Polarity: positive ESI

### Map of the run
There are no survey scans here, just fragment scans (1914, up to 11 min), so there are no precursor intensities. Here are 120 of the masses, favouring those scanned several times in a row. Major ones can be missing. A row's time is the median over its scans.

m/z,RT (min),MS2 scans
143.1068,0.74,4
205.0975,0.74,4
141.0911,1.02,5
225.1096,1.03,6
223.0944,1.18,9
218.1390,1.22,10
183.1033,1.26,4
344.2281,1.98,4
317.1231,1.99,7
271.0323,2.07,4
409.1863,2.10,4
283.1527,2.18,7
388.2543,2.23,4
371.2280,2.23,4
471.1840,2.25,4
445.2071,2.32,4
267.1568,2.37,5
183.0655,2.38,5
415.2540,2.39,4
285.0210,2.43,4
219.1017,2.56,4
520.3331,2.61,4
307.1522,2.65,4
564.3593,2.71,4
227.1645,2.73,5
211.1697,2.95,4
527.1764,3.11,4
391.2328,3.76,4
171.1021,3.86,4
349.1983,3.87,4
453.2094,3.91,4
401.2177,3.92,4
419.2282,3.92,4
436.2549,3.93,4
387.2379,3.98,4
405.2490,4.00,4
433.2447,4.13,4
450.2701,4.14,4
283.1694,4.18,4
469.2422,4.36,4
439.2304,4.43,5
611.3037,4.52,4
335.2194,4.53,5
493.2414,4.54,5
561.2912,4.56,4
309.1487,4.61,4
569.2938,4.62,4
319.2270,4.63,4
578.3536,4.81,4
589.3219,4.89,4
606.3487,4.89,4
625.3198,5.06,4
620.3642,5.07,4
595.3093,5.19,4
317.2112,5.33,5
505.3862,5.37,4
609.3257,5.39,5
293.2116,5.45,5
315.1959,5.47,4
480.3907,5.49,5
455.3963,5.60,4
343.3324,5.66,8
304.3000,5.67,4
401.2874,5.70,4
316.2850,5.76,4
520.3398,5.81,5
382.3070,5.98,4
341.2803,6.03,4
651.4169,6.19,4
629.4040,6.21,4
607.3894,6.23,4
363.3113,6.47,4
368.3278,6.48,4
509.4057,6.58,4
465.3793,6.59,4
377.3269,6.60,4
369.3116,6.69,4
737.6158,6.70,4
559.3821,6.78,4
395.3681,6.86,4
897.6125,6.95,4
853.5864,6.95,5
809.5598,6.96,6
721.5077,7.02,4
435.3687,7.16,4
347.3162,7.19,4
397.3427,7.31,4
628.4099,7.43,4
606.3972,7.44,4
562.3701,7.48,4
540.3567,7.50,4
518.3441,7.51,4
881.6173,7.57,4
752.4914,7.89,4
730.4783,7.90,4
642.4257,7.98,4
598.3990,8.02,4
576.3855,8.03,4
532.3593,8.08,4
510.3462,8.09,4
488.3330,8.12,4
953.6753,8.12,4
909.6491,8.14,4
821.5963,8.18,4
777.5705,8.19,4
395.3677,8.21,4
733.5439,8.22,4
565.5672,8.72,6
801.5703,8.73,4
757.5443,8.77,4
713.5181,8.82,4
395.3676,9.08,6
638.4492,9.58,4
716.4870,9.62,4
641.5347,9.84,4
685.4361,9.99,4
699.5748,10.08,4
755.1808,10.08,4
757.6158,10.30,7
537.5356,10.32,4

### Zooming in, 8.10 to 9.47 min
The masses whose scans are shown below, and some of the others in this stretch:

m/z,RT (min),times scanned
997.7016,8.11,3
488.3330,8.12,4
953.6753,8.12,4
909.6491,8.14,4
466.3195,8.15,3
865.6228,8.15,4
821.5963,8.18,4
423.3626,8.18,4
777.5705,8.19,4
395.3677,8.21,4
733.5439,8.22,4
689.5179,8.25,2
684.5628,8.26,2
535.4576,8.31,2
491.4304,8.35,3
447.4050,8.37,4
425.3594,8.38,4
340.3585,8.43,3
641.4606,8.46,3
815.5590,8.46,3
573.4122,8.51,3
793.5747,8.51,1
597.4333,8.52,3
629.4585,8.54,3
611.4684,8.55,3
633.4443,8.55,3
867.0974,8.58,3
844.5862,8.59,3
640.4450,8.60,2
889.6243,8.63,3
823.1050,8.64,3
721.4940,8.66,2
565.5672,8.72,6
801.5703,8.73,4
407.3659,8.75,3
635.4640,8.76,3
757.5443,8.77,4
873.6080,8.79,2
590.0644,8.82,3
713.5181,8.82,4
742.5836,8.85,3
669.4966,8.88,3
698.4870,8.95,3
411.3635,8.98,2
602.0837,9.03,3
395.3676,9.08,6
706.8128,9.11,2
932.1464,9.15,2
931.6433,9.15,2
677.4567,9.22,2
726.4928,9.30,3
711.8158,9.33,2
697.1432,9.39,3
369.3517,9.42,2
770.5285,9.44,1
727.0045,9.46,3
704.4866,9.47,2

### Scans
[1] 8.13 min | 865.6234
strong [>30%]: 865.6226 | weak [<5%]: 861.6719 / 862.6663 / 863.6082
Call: Ion formula probably C44H90NaO14+. Another ion of the same compound would help confirm this.

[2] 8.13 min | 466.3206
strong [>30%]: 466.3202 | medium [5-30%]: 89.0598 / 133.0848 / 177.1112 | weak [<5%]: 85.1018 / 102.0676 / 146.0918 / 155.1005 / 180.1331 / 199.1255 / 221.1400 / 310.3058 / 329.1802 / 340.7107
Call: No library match. Formula: undetermined. Small ions: 89.0598 C4H9O2+, 85.1018 C6H13+. Possible markers: 89.0598 (polyethylene glycol unit).

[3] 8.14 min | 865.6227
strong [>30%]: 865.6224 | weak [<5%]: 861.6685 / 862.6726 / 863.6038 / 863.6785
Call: Ion formula probably C44H90NaO14+. Another ion of the same compound would help confirm this.

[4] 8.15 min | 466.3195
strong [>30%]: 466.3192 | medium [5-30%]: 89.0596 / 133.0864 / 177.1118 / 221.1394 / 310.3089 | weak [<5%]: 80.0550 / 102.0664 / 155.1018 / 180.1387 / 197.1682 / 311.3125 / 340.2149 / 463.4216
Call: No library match. Formula: undetermined. Small ions: 133.0864 C6H13O3+, 102.0664 C3H8N3O+, 89.0596 C4H9O2+. Possible markers: 133.0864 (polyethylene glycol unit), 89.0596 (polyethylene glycol unit).

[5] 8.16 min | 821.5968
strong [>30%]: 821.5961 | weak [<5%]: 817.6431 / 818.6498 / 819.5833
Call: Ion formula probably C42H86NaO13+. Another ion of the same compound would help confirm this.

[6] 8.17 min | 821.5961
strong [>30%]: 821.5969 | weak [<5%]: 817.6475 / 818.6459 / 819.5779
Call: Ion formula probably C42H86NaO13+. Another ion of the same compound would help confirm this.

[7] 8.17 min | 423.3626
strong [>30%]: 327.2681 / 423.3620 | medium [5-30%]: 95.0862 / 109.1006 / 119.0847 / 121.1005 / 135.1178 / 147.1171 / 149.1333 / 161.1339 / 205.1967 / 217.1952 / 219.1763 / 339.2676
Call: Ion C30H47O+, likely [M+H]+ of C30H46O; structure open. Estimated probability 0.83.
Peak assignments: 95.0862 = C7H11+ | 109.1006 = C8H13+ | 119.0847 = C9H11+ | 121.1005 = C9H13+ | 135.1178 = C10H15+ | 147.1171 = C11H15+ | 149.1333 = C11H17+ | 217.1952 = C16H25+ | 327.2681 = C23H35O+ (C7H12 lost) | 339.2676 = C24H35O+ (C6H12 lost) | 423.3620 = C30H47O+ (precursor)

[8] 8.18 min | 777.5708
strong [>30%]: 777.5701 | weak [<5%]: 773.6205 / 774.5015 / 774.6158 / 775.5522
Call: Ion formula probably C40H82NaO12+. Another ion of the same compound would help confirm this.

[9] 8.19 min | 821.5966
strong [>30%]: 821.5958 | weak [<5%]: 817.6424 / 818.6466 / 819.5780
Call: Ion formula probably C42H86NaO13+. Another ion of the same compound would help confirm this.

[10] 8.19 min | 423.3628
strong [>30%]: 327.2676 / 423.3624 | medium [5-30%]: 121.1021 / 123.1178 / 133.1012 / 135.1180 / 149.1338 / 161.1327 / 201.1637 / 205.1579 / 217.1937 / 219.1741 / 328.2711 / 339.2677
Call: Ion C30H47O+, likely [M+H]+ of C30H46O; structure open. Estimated probability 0.83.
Peak assignments: 121.1021 = C9H13+ | 123.1178 = C9H15+ | 133.1012 = C10H13+ | 135.1180 = C10H15+ | 161.1327 = C12H17+ | 201.1637 = C15H21+ | 219.1741 = C15H23O+ | 327.2676 = C23H35O+ (C7H12 lost) | 339.2677 = C24H35O+ (C6H12 lost) | 423.3624 = C30H47O+ (precursor)

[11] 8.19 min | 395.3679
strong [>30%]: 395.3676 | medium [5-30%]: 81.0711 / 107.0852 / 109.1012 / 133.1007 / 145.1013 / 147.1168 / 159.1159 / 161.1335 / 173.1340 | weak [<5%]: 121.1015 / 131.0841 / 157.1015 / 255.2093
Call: Ion formula probably C29H47+. Estimated probability 0.88.
Structure candidates, most likely first: Ikshusterol, CCC(CCC(C)C1CCC2C3C(O)C=C4CC(O)CCC4(C)C3CCC12C)C(C)C as [M+H-2H2O]+ (0.19) | Stigmast-4-ene-3,6-diol, CCC(CCC(C)C1CCC2C3CC(O)C4=CC(O)CCC4(C)C3CCC12C)C(C)C as [M+H-2H2O]+ (0.04) | CCC(CCC(C)C1CCC2C3C=CC4=CC=CCC4(C)C3CCC12C)C(C)C as [M+H]+ (0.04) | other (0.73)
Peak assignments: 107.0852 = C8H11+ | 109.1012 = C8H13+ | 121.1015 = C9H13+ | 133.1007 = C10H13+ | 145.1013 = C11H13+ | 147.1168 = C11H15+ | 157.1015 = C12H13+ | 161.1335 = C12H17+ | 395.3676 = C29H47+ (precursor)

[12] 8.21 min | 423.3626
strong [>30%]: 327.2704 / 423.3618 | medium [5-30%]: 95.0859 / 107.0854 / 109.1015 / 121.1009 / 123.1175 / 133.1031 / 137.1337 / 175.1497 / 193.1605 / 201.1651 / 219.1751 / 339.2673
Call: Ion C30H47O+, likely [M+H]+ of C30H46O; structure open.

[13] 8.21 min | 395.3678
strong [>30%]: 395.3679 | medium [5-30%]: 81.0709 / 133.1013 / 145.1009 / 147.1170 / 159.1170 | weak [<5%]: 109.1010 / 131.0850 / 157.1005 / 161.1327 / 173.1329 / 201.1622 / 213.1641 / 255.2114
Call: Ion formula probably C29H47+. Estimated probability 0.88.
Structure candidates, most likely first: Ikshusterol, CCC(CCC(C)C1CCC2C3C(O)C=C4CC(O)CCC4(C)C3CCC12C)C(C)C as [M+H-2H2O]+ (0.19) | Stigmast-4-ene-3,6-diol, CCC(CCC(C)C1CCC2C3CC(O)C4=CC(O)CCC4(C)C3CCC12C)C(C)C as [M+H-2H2O]+ (0.04) | CCC(CCC(C)C1CCC2C3C=CC4=CC=CCC4(C)C3CCC12C)C(C)C as [M+H]+ (0.04) | other (0.73)
Peak assignments: 81.0709 = C6H9+ | 109.1010 = C8H13+ | 131.0850 = C10H11+ | 133.1013 = C10H13+ | 145.1009 = C11H13+ | 147.1170 = C11H15+ | 157.1005 = C12H13+ | 159.1170 = C12H15+ | 161.1327 = C12H17+ | 173.1329 = C13H17+ | 213.1641 = C16H21+ (C13H26 lost) | 255.2114 = C19H27+ (C10H20 lost) | 395.3679 = C29H47+ (precursor)

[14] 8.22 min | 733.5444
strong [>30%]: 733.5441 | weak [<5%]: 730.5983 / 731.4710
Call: Ion formula probably C38H78NaO11+. Another ion of the same compound would help confirm this.

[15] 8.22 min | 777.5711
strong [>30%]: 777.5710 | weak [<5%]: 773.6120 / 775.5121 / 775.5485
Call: The ion is C40H82NaO12+. Another ion of the same compound would help confirm this.

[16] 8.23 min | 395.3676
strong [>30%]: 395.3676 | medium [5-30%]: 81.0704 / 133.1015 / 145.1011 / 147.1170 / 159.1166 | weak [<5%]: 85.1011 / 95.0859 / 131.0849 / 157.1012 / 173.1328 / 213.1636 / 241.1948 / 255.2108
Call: Ion formula probably C29H47+. Estimated probability 0.88.
Structure candidates, most likely first: Ikshusterol, CCC(CCC(C)C1CCC2C3C(O)C=C4CC(O)CCC4(C)C3CCC12C)C(C)C as [M+H-2H2O]+ (0.19) | Stigmast-4-ene-3,6-diol, CCC(CCC(C)C1CCC2C3CC(O)C4=CC(O)CCC4(C)C3CCC12C)C(C)C as [M+H-2H2O]+ (0.04) | CCC(CCC(C)C1CCC2C3C=CC4=CC=CCC4(C)C3CCC12C)C(C)C as [M+H]+ (0.04) | other (0.73)
Peak assignments: 81.0704 = C6H9+ | 85.1011 = C6H13+ | 95.0859 = C7H11+ | 131.0849 = C10H11+ | 133.1015 = C10H13+ | 145.1011 = C11H13+ | 147.1170 = C11H15+ | 157.1012 = C12H13+ | 159.1166 = C12H15+ | 173.1328 = C13H17+ | 213.1636 = C16H21+ (C13H26 lost) | 241.1948 = C18H25+ (C11H22 lost) | 255.2108 = C19H27+ (C10H20 lost) | 395.3676 = C29H47+ (precursor)

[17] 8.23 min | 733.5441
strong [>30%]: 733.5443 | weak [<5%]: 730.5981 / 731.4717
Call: Ion formula probably C38H78NaO11+. Another ion of the same compound would help confirm this.

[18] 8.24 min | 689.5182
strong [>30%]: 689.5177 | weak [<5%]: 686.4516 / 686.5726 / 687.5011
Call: Ion formula probably C36H74NaO10+. Another ion of the same compound would help confirm this.

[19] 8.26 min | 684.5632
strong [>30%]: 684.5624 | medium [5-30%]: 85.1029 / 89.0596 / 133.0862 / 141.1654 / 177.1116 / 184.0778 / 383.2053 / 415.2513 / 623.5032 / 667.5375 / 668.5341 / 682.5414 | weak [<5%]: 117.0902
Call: Ion formula probably C36H78NO10+. This scan alone may not settle the call. Estimated probability 0.90.
Peak assignments: 667.5375 = C36H75O10+ (NH3 lost) | 668.5341 = C35H74NO10+ (CH4 lost) | 684.5624 = C36H78NO10+ (precursor)

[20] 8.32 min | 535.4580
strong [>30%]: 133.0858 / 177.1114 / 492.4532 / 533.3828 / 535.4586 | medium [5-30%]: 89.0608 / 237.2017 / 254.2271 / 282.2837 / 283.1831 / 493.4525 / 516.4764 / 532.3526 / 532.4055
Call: Ion formula probably C30H63O7+. This scan alone may not settle the call. Some main peaks are unassigned, so the spectrum may be mixed.

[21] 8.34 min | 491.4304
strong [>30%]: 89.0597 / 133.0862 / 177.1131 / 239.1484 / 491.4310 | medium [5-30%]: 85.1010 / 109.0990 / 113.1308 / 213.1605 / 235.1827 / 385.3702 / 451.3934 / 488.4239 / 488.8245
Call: Ion C28H59O6+, likely [M+H]+ of C28H58O6; structure open. Estimated probability 0.79.
Structure candidates for C28H58O6 [M+H]+, most likely first: 2-[2-[2-[2-(2-octadecoxyethoxy)ethoxy]ethoxy]ethoxy]ethanol, CCCCCCCCCCCCCCCCCCOCCOCCOCCOCCOCCO (0.38) | CCCCCCCCCCOCCOCCOCCOCCOCCOCCCCCCCC (0.10) | CCCCCCCCCCCCOCCOCCOCCOCCOCCOCCCCCC (0.08) | CCCCCCCCCCCCCOCCOCCOCCOCCOCCOCCCCC (0.05) | other (0.39)
Peak assignments: 85.1010 = C6H13+ | 239.1484 = C10H23O6+ | 491.4310 = C28H59O6+ (precursor)

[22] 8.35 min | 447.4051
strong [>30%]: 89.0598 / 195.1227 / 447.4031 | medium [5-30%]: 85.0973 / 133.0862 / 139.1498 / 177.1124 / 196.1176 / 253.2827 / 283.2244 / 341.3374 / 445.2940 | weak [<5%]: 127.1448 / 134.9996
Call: Ion C26H55O5+, likely [M+H]+ of C26H54O5; structure open. This scan alone may not settle the call. Estimated probability 0.76.
Structure candidates for C26H54O5 [M+H]+, most likely first: 2-[2-[2-(2-octadecoxyethoxy)ethoxy]ethoxy]ethanol, CCCCCCCCCCCCCCCCCCOCCOCCOCCOCCO (0.28) | 1-[2-[2-[2-(2-octoxyethoxy)ethoxy]ethoxy]ethoxy]decane, CCCCCCCCCCOCCOCCOCCOCCOCCCCCCCC (0.04) | 1-[2-[2-[2-(2-hexoxyethoxy)ethoxy]ethoxy]ethoxy]dodecane, CCCCCCCCCCCCOCCOCCOCCOCCOCCCCCC (0.04) | 1-[2-[2-[2-(2-pentoxyethoxy)ethoxy]ethoxy]ethoxy]tridecane, CCCCCCCCCCCCCOCCOCCOCCOCCOCCCCC (0.04) | other (0.60)
Peak assignments: 195.1227 = C8H19O5+ | 447.4031 = C26H55O5+ (precursor)

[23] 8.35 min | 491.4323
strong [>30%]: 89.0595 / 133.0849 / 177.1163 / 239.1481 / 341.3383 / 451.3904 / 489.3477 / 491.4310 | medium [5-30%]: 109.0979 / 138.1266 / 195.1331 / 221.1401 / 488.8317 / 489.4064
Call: The ion is C28H59O6+. This scan alone may not settle the call.

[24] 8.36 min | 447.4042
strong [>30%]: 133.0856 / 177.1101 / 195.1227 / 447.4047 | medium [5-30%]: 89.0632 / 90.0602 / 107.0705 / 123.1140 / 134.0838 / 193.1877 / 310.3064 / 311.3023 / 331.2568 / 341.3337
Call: Ion C26H55O5+, likely [M+H]+ of C26H54O5; structure open. Estimated probability 0.74.
Structure candidates for C26H54O5 [M+H]+, most likely first: 2-[2-[2-(2-octadecoxyethoxy)ethoxy]ethoxy]ethanol, CCCCCCCCCCCCCCCCCCOCCOCCOCCOCCO (0.31) | other (0.69)
Peak assignments: 107.0705 = C4H11O3+ | 195.1227 = C8H19O5+ | 447.4047 = C26H55O5+ (precursor)

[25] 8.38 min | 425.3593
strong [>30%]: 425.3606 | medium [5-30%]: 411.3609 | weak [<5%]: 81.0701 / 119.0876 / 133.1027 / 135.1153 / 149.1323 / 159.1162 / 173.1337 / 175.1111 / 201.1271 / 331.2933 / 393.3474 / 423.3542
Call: Ion formula probably C24H50NaO4+. Another ion of the same compound would help confirm this.

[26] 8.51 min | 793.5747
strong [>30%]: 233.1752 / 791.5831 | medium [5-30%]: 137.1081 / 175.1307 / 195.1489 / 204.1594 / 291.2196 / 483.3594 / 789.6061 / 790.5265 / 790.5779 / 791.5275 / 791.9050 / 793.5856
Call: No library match. Formula: undetermined. Small ions: 137.1081 C8H13N2+.

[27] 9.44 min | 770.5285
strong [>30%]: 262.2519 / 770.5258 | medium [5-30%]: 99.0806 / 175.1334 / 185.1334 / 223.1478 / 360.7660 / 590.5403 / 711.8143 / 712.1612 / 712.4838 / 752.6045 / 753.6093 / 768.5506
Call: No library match. Formula: undetermined. Small ions: 99.0806 C6H11O+.

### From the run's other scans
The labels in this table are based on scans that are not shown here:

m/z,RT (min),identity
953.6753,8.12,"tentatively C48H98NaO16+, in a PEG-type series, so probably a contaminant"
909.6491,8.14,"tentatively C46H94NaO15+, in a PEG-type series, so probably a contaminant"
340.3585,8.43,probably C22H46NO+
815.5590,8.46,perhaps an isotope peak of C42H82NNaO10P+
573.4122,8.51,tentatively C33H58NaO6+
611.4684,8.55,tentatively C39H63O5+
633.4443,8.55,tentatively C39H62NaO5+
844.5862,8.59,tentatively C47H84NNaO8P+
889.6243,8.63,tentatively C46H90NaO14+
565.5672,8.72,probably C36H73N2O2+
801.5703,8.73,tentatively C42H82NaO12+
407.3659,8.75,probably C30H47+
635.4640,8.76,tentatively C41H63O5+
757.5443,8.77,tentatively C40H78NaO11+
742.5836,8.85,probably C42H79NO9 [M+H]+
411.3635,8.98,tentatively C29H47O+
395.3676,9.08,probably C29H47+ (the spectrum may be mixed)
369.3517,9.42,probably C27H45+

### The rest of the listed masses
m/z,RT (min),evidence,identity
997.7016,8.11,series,"likely a PEG-type polymer or detergent, one of a series 44.026 Da apart in neutral mass"
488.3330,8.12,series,"likely a PEG-type polymer or detergent, one of a series 44.026 Da apart in neutral mass"
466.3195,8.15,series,"likely a PEG-type polymer or detergent, one of a series 44.026 Da apart in neutral mass"
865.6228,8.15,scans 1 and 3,"tentatively C44H90NaO14+, in a PEG-type series, so probably a contaminant"
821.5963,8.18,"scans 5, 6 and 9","tentatively C42H86NaO13+, in a PEG-type series, so probably a contaminant"
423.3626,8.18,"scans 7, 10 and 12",probably C30H46O [M+H]+
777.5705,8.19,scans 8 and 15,"tentatively C40H82NaO12+, in a PEG-type series, so probably a contaminant"
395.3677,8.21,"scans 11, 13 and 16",tentatively C29H47+
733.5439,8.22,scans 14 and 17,"tentatively C38H78NaO11+, in a PEG-type series, so probably a contaminant"
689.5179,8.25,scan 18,"tentatively C36H74NaO10+, in a PEG-type series, so probably a contaminant"
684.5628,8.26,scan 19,tentatively C36H78NO10+
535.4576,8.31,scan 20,tentatively C30H63O7+ (the spectrum may be mixed)
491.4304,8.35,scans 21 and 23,probably C28H58O6 [M+H]+
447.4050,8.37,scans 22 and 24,probably C26H54O5 [M+H]+
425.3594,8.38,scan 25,tentatively C24H50NaO4+
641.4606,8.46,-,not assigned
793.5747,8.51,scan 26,not assigned
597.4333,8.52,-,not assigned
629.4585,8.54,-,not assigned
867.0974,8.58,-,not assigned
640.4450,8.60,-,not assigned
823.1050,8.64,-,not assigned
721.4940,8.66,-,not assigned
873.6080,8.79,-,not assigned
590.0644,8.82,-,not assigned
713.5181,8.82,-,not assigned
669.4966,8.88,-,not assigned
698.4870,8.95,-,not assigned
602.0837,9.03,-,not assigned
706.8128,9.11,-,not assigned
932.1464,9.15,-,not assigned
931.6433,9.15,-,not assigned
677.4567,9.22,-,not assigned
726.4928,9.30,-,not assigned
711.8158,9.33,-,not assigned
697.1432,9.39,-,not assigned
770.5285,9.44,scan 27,not assigned
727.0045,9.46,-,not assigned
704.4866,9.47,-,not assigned